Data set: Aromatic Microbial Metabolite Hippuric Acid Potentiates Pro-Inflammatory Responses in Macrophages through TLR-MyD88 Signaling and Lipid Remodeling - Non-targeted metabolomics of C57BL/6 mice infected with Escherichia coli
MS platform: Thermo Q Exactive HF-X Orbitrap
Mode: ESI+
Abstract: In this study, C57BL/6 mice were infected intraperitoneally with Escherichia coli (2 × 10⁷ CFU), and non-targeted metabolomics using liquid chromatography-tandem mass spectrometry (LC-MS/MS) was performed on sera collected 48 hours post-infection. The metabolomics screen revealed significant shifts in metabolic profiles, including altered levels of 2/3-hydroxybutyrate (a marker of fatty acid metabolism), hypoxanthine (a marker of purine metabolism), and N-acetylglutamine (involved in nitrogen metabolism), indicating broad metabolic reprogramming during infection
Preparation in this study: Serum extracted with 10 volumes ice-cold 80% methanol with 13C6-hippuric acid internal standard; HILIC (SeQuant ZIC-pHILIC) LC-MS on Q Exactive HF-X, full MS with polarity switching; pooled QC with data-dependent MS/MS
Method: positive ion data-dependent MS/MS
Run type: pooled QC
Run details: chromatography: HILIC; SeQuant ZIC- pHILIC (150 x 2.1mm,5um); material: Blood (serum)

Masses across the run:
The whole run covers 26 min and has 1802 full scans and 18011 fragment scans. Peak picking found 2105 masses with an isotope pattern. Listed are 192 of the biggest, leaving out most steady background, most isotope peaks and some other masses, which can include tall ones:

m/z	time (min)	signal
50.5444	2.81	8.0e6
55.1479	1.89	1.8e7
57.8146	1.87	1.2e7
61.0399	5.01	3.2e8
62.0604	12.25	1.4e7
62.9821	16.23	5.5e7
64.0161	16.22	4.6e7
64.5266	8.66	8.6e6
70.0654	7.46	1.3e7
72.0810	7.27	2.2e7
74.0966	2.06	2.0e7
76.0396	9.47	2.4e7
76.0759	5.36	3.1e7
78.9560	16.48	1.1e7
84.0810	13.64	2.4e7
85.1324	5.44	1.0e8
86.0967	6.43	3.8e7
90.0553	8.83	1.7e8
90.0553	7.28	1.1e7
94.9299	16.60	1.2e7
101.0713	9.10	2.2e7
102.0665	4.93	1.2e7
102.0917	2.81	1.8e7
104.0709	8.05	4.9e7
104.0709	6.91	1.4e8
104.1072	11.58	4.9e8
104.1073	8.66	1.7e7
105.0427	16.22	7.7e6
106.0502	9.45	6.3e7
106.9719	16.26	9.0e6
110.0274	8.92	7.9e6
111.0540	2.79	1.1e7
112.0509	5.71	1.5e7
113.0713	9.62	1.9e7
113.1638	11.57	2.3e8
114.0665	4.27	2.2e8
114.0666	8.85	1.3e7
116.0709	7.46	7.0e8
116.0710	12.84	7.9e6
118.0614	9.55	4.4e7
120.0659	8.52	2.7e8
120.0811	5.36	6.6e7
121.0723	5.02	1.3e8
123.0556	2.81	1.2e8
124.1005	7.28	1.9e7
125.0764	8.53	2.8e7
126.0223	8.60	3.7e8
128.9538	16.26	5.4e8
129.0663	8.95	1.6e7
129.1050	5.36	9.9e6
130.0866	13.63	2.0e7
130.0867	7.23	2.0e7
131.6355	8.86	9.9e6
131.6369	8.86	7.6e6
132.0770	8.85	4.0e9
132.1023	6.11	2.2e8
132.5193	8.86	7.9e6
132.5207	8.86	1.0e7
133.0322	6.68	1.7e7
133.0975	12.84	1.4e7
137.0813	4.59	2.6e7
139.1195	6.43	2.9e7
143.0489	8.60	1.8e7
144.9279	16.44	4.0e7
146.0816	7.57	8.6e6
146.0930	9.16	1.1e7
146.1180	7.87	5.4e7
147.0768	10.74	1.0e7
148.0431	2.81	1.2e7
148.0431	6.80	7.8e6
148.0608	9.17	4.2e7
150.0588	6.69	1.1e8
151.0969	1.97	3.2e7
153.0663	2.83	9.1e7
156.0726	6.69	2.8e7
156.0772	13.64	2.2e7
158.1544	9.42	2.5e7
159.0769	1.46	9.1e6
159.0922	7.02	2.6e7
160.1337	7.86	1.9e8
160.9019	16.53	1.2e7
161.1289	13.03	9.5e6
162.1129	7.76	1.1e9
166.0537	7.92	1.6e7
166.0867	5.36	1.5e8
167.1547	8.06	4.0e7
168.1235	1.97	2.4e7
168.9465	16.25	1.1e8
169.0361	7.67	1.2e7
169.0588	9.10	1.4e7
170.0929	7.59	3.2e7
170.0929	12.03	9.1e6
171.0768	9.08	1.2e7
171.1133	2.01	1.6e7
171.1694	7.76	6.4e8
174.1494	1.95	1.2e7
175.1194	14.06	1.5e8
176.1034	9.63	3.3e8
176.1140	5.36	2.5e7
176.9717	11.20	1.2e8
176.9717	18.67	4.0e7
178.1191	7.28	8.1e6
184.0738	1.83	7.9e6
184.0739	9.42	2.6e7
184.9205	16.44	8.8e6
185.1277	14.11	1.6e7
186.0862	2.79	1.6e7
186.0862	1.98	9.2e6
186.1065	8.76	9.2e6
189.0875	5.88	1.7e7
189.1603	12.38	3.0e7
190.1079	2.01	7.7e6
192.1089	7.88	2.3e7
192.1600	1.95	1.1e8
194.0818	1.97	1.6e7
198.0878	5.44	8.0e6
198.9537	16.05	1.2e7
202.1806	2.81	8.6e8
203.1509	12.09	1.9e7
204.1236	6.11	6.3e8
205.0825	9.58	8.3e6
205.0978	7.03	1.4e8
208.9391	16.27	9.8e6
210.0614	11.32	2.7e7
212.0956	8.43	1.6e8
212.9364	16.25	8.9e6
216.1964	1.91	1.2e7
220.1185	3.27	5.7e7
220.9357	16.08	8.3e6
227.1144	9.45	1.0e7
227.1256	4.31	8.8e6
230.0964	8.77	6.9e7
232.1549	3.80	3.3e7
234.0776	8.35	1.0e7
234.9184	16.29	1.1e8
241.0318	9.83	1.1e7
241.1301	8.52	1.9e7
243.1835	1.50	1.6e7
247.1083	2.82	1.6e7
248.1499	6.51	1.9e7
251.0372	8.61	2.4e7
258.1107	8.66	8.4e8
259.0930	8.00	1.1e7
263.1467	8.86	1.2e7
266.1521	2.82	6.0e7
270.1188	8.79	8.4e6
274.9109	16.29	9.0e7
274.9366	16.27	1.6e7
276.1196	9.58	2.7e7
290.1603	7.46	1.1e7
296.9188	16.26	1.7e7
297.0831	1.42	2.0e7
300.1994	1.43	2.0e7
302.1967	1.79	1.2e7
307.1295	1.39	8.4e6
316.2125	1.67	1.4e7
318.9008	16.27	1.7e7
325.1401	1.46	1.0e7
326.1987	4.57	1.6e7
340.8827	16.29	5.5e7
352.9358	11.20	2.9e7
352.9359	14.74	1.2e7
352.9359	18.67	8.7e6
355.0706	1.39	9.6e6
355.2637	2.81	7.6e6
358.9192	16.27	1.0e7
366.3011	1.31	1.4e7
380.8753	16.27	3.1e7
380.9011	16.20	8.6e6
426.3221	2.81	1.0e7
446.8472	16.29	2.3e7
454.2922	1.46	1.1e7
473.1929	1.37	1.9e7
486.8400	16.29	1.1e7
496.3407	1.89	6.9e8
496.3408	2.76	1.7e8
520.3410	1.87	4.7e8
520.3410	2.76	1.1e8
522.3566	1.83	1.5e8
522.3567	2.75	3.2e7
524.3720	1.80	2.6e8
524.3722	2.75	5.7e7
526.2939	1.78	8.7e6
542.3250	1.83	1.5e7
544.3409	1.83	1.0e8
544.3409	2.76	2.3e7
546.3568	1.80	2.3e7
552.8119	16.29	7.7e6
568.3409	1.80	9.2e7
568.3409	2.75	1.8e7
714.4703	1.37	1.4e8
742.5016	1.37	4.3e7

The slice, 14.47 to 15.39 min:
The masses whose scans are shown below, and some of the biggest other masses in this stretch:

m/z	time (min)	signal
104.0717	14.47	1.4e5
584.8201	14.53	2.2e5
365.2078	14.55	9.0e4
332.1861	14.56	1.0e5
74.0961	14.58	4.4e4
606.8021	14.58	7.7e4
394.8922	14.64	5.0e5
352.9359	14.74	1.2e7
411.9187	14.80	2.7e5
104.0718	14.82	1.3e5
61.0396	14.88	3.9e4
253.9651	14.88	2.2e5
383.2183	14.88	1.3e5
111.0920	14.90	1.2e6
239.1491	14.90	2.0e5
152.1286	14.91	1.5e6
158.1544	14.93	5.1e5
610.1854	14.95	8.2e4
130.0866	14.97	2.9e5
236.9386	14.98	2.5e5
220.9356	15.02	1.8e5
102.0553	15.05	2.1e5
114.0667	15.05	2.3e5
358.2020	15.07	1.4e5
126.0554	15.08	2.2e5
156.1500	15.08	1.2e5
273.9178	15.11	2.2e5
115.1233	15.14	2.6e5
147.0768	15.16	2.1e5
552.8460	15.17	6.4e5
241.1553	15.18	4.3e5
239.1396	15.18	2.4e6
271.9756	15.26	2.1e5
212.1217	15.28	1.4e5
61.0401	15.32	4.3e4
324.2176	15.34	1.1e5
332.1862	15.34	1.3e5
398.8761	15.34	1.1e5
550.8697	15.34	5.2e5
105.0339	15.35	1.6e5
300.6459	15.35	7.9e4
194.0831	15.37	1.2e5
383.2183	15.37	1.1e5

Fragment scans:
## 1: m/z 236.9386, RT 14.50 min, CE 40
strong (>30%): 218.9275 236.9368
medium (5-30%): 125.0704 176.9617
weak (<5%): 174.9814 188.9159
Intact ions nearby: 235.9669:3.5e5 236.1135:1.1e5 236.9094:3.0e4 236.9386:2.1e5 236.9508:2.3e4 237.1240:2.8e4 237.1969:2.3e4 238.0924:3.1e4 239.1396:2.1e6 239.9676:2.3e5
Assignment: Reads as inorganic or metal-containing ion. Confidence 0.80.

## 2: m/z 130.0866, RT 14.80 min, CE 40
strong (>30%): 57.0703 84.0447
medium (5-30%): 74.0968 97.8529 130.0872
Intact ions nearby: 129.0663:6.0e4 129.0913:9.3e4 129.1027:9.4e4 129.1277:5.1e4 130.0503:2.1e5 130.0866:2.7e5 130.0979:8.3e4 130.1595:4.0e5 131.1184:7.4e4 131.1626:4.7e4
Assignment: Likely formula C6H11NO2 ([M+H]+, ion C6H12NO2+). Confidence 0.85. The spectrum may be mixed.
Peaks:
- 130.0872 C6H12NO2+ (precursor)
- 84.0447 C4H6NO+ (C2H6O lost)
- 74.0968 C4H12N+ (C2O2 lost)
- 57.0703 C4H9+ (C2H3NO2 lost)

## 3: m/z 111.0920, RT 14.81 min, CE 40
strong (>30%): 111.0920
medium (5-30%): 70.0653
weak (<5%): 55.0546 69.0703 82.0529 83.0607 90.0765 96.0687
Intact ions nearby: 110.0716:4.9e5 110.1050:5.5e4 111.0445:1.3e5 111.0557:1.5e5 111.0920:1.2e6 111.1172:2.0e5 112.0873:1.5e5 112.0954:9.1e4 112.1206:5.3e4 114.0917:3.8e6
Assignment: Ion formula C6H11N2+; adduct and structure open. Confidence 1.00.
Peaks:
- 111.0920 C6H11N2+ (precursor)
- 83.0607 C4H7N2+ (C2H4 lost)
- 70.0653 C4H8N+ (C2H3N lost)
- 69.0703 C5H9+ (CH2N2 lost)
- 55.0546 C4H7+ (C2H4N2 lost)

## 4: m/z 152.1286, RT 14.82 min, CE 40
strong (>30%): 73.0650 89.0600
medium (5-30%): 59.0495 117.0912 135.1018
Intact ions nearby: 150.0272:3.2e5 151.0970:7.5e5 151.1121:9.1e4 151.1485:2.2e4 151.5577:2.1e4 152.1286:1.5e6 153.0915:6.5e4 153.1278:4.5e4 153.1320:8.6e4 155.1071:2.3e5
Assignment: Likely formula C6H14O3 ([M+NH4]+, ion C6H18NO3+). Confidence 0.97. Likely class: Organooxygen compounds.
Peaks:
- 135.1018 C6H15O3+ (NH3 lost)
- 117.0912 C6H13O2+ (H2O + NH3 lost)
- 89.0600 C4H9O2+
- 73.0650 C4H9O+
- 59.0495 C3H7O+
Possible structures for C6H14O3 [M+NH4]+ (probability):
- 2-(2-Ethoxyethoxy)ethanol, CCOCCOCCO: 60%
- other: 40%

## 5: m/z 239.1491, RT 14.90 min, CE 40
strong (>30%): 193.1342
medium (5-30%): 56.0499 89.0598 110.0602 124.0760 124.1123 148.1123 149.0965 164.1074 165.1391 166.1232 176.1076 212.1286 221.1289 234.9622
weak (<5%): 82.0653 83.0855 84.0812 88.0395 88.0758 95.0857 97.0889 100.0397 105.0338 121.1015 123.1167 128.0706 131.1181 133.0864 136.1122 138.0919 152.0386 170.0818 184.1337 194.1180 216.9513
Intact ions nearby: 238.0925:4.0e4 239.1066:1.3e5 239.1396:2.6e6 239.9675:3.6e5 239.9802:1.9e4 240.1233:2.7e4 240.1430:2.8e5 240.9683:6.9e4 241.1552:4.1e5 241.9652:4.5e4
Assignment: Fragments with one fitting formula: 166.1232 C10H16NO+, 165.1391 C10H17N2+, 164.1074 C10H14NO+, 124.1123 C8H14N+, 124.0760 C7H10NO+, 110.0602 C6H8NO+, 89.0598 C4H9O2+, 56.0499 C3H6N+. The spectrum may be mixed.

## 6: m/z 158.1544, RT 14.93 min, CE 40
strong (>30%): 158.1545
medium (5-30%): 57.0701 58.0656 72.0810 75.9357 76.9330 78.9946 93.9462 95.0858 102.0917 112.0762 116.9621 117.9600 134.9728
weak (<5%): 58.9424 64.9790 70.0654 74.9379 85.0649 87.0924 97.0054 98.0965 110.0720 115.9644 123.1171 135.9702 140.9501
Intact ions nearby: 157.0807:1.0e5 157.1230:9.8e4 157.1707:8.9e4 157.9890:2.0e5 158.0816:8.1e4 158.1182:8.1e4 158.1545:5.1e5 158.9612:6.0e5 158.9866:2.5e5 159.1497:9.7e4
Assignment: Tentative composition C9H20NO+.

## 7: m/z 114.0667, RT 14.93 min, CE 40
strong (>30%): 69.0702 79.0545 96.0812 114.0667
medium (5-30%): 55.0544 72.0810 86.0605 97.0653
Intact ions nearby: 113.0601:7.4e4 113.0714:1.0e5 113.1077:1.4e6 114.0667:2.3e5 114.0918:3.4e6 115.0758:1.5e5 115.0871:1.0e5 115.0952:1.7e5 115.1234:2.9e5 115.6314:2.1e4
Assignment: Tentative composition C4H8N3O+. The call may need more than this one scan. The spectrum may be mixed.

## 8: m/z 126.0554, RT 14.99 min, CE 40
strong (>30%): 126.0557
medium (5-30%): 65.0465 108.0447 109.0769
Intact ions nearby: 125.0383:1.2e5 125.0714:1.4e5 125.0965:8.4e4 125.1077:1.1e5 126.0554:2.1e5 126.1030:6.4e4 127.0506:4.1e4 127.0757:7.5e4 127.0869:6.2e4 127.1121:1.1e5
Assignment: Ion formula C6H8NO2+; adduct and structure open.

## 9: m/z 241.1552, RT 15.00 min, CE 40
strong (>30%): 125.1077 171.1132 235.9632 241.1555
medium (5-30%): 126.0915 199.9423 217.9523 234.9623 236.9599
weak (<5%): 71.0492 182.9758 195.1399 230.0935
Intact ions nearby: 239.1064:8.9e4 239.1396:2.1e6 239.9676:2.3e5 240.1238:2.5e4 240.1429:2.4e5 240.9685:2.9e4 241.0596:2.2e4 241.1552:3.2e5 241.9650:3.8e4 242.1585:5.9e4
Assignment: Tentative composition C12H21N2O3+. Confidence 0.64.
Peaks:
- 241.1555 C12H21N2O3+ (precursor)
- 171.1132 C8H15N2O2+ (C4H6O lost)
- 126.0915 C7H12NO+
- 125.1077 C7H13N2+
- 71.0492 C4H7O+

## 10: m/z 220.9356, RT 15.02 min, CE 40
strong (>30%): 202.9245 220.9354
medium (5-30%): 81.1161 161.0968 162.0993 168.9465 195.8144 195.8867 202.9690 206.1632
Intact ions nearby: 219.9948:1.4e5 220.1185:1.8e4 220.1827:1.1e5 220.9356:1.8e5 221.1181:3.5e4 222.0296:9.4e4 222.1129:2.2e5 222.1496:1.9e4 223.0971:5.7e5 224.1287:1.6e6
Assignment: Reads as inorganic or metal-containing ion. Confidence 0.80.

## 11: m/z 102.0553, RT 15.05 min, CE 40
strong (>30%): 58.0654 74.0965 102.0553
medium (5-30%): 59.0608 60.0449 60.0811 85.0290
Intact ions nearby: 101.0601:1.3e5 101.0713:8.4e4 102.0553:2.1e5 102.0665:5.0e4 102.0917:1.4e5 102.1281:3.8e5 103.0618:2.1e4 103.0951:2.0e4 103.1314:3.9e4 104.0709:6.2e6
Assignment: Ion formula C4H8NO2+; adduct and structure open. Confidence 1.00.
Peaks:
- 102.0553 C4H8NO2+ (precursor)
- 85.0290 C4H5O2+ (NH3 lost)
- 60.0449 C2H6NO+ (C2H2O lost)
- 58.0654 C3H8N+ (CO2 lost)

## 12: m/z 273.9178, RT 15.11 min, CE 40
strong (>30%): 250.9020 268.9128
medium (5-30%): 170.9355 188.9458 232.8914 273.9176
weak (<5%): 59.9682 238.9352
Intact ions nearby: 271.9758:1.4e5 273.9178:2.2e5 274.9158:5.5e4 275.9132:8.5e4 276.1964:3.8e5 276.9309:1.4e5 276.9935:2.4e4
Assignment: Reads as inorganic or metal-containing ion. Confidence 0.80.

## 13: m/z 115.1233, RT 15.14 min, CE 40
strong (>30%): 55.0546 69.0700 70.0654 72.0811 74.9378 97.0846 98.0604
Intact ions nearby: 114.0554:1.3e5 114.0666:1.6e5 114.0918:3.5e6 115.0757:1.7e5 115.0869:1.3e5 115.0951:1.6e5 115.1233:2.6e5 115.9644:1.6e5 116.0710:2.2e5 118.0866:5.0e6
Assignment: Likely formula C6H14N2 ([M+H]+, ion C6H15N2+). The spectrum may be mixed.

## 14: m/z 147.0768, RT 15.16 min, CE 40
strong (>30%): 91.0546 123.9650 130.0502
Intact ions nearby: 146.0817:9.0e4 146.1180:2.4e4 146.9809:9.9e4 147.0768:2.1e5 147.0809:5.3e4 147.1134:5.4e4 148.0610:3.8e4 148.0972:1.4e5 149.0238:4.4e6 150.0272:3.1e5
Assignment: Likely formula C5H10N2O3 ([M+H]+, ion C5H11N2O3+).

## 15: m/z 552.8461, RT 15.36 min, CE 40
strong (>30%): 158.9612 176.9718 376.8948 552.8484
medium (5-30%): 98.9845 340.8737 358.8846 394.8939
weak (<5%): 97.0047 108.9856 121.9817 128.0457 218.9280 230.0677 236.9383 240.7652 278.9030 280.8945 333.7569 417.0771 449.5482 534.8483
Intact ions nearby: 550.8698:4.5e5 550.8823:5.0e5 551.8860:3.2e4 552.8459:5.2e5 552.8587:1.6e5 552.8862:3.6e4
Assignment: Reads as inorganic or metal-containing ion. Confidence 0.80.

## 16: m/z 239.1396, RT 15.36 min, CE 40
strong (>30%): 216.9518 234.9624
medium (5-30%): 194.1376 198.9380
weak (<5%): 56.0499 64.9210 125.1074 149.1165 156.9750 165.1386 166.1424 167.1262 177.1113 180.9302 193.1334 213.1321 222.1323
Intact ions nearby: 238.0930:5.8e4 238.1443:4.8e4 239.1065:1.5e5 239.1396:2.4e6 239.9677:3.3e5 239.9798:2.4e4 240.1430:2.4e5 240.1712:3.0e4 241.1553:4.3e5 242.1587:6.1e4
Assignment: Tentative composition C12H19N2O3+. The call may need more than this one scan. Much of the strong signal is not assigned to this ion.

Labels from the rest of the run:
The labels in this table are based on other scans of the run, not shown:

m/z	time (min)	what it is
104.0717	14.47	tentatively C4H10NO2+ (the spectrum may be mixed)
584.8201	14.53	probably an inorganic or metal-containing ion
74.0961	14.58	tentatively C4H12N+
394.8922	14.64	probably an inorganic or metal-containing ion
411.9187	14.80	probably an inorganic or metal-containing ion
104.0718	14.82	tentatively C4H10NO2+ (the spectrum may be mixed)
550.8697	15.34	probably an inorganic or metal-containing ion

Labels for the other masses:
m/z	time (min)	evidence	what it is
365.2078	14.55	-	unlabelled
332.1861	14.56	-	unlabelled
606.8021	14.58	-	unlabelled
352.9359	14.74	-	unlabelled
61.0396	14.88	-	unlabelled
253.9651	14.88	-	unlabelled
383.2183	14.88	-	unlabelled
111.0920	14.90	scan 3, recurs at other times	C6H11N2+ (perhaps background, or a peak's tail)
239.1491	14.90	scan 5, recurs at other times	unlabelled (perhaps background, or a peak's tail)
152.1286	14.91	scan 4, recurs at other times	probably C6H14O3 [M+NH4]+ (perhaps background, or a peak's tail)
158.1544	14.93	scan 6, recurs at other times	tentatively C9H20NO+ (perhaps background, or a peak's tail)
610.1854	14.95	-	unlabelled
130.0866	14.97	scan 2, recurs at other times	probably C6H11NO2 [M+H]+ (the spectrum may be mixed) (perhaps background, or a peak's tail)
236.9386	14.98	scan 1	probably an inorganic or metal-containing ion
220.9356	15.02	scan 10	probably an inorganic or metal-containing ion
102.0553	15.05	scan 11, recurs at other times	C4H8NO2+ (perhaps background, or a peak's tail)
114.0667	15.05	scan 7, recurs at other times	tentatively C4H8N3O+ (the spectrum may be mixed) (perhaps background, or a peak's tail)
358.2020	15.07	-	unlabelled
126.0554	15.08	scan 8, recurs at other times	probably C6H8NO2+ (perhaps background, or a peak's tail)
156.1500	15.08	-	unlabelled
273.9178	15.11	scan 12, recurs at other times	probably an inorganic or metal-containing ion (perhaps background, or a peak's tail)
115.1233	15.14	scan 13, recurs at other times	probably C6H14N2 [M+H]+ (the spectrum may be mixed) (perhaps background, or a peak's tail)
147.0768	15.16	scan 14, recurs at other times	probably C5H10N2O3 [M+H]+ (perhaps background, or a peak's tail)
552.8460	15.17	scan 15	probably an inorganic or metal-containing ion
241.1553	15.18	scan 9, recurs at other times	tentatively C12H21N2O3+ (perhaps background, or a peak's tail)
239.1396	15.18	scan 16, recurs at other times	tentatively C12H19N2O3+ (the spectrum may be mixed) (perhaps background, or a peak's tail)
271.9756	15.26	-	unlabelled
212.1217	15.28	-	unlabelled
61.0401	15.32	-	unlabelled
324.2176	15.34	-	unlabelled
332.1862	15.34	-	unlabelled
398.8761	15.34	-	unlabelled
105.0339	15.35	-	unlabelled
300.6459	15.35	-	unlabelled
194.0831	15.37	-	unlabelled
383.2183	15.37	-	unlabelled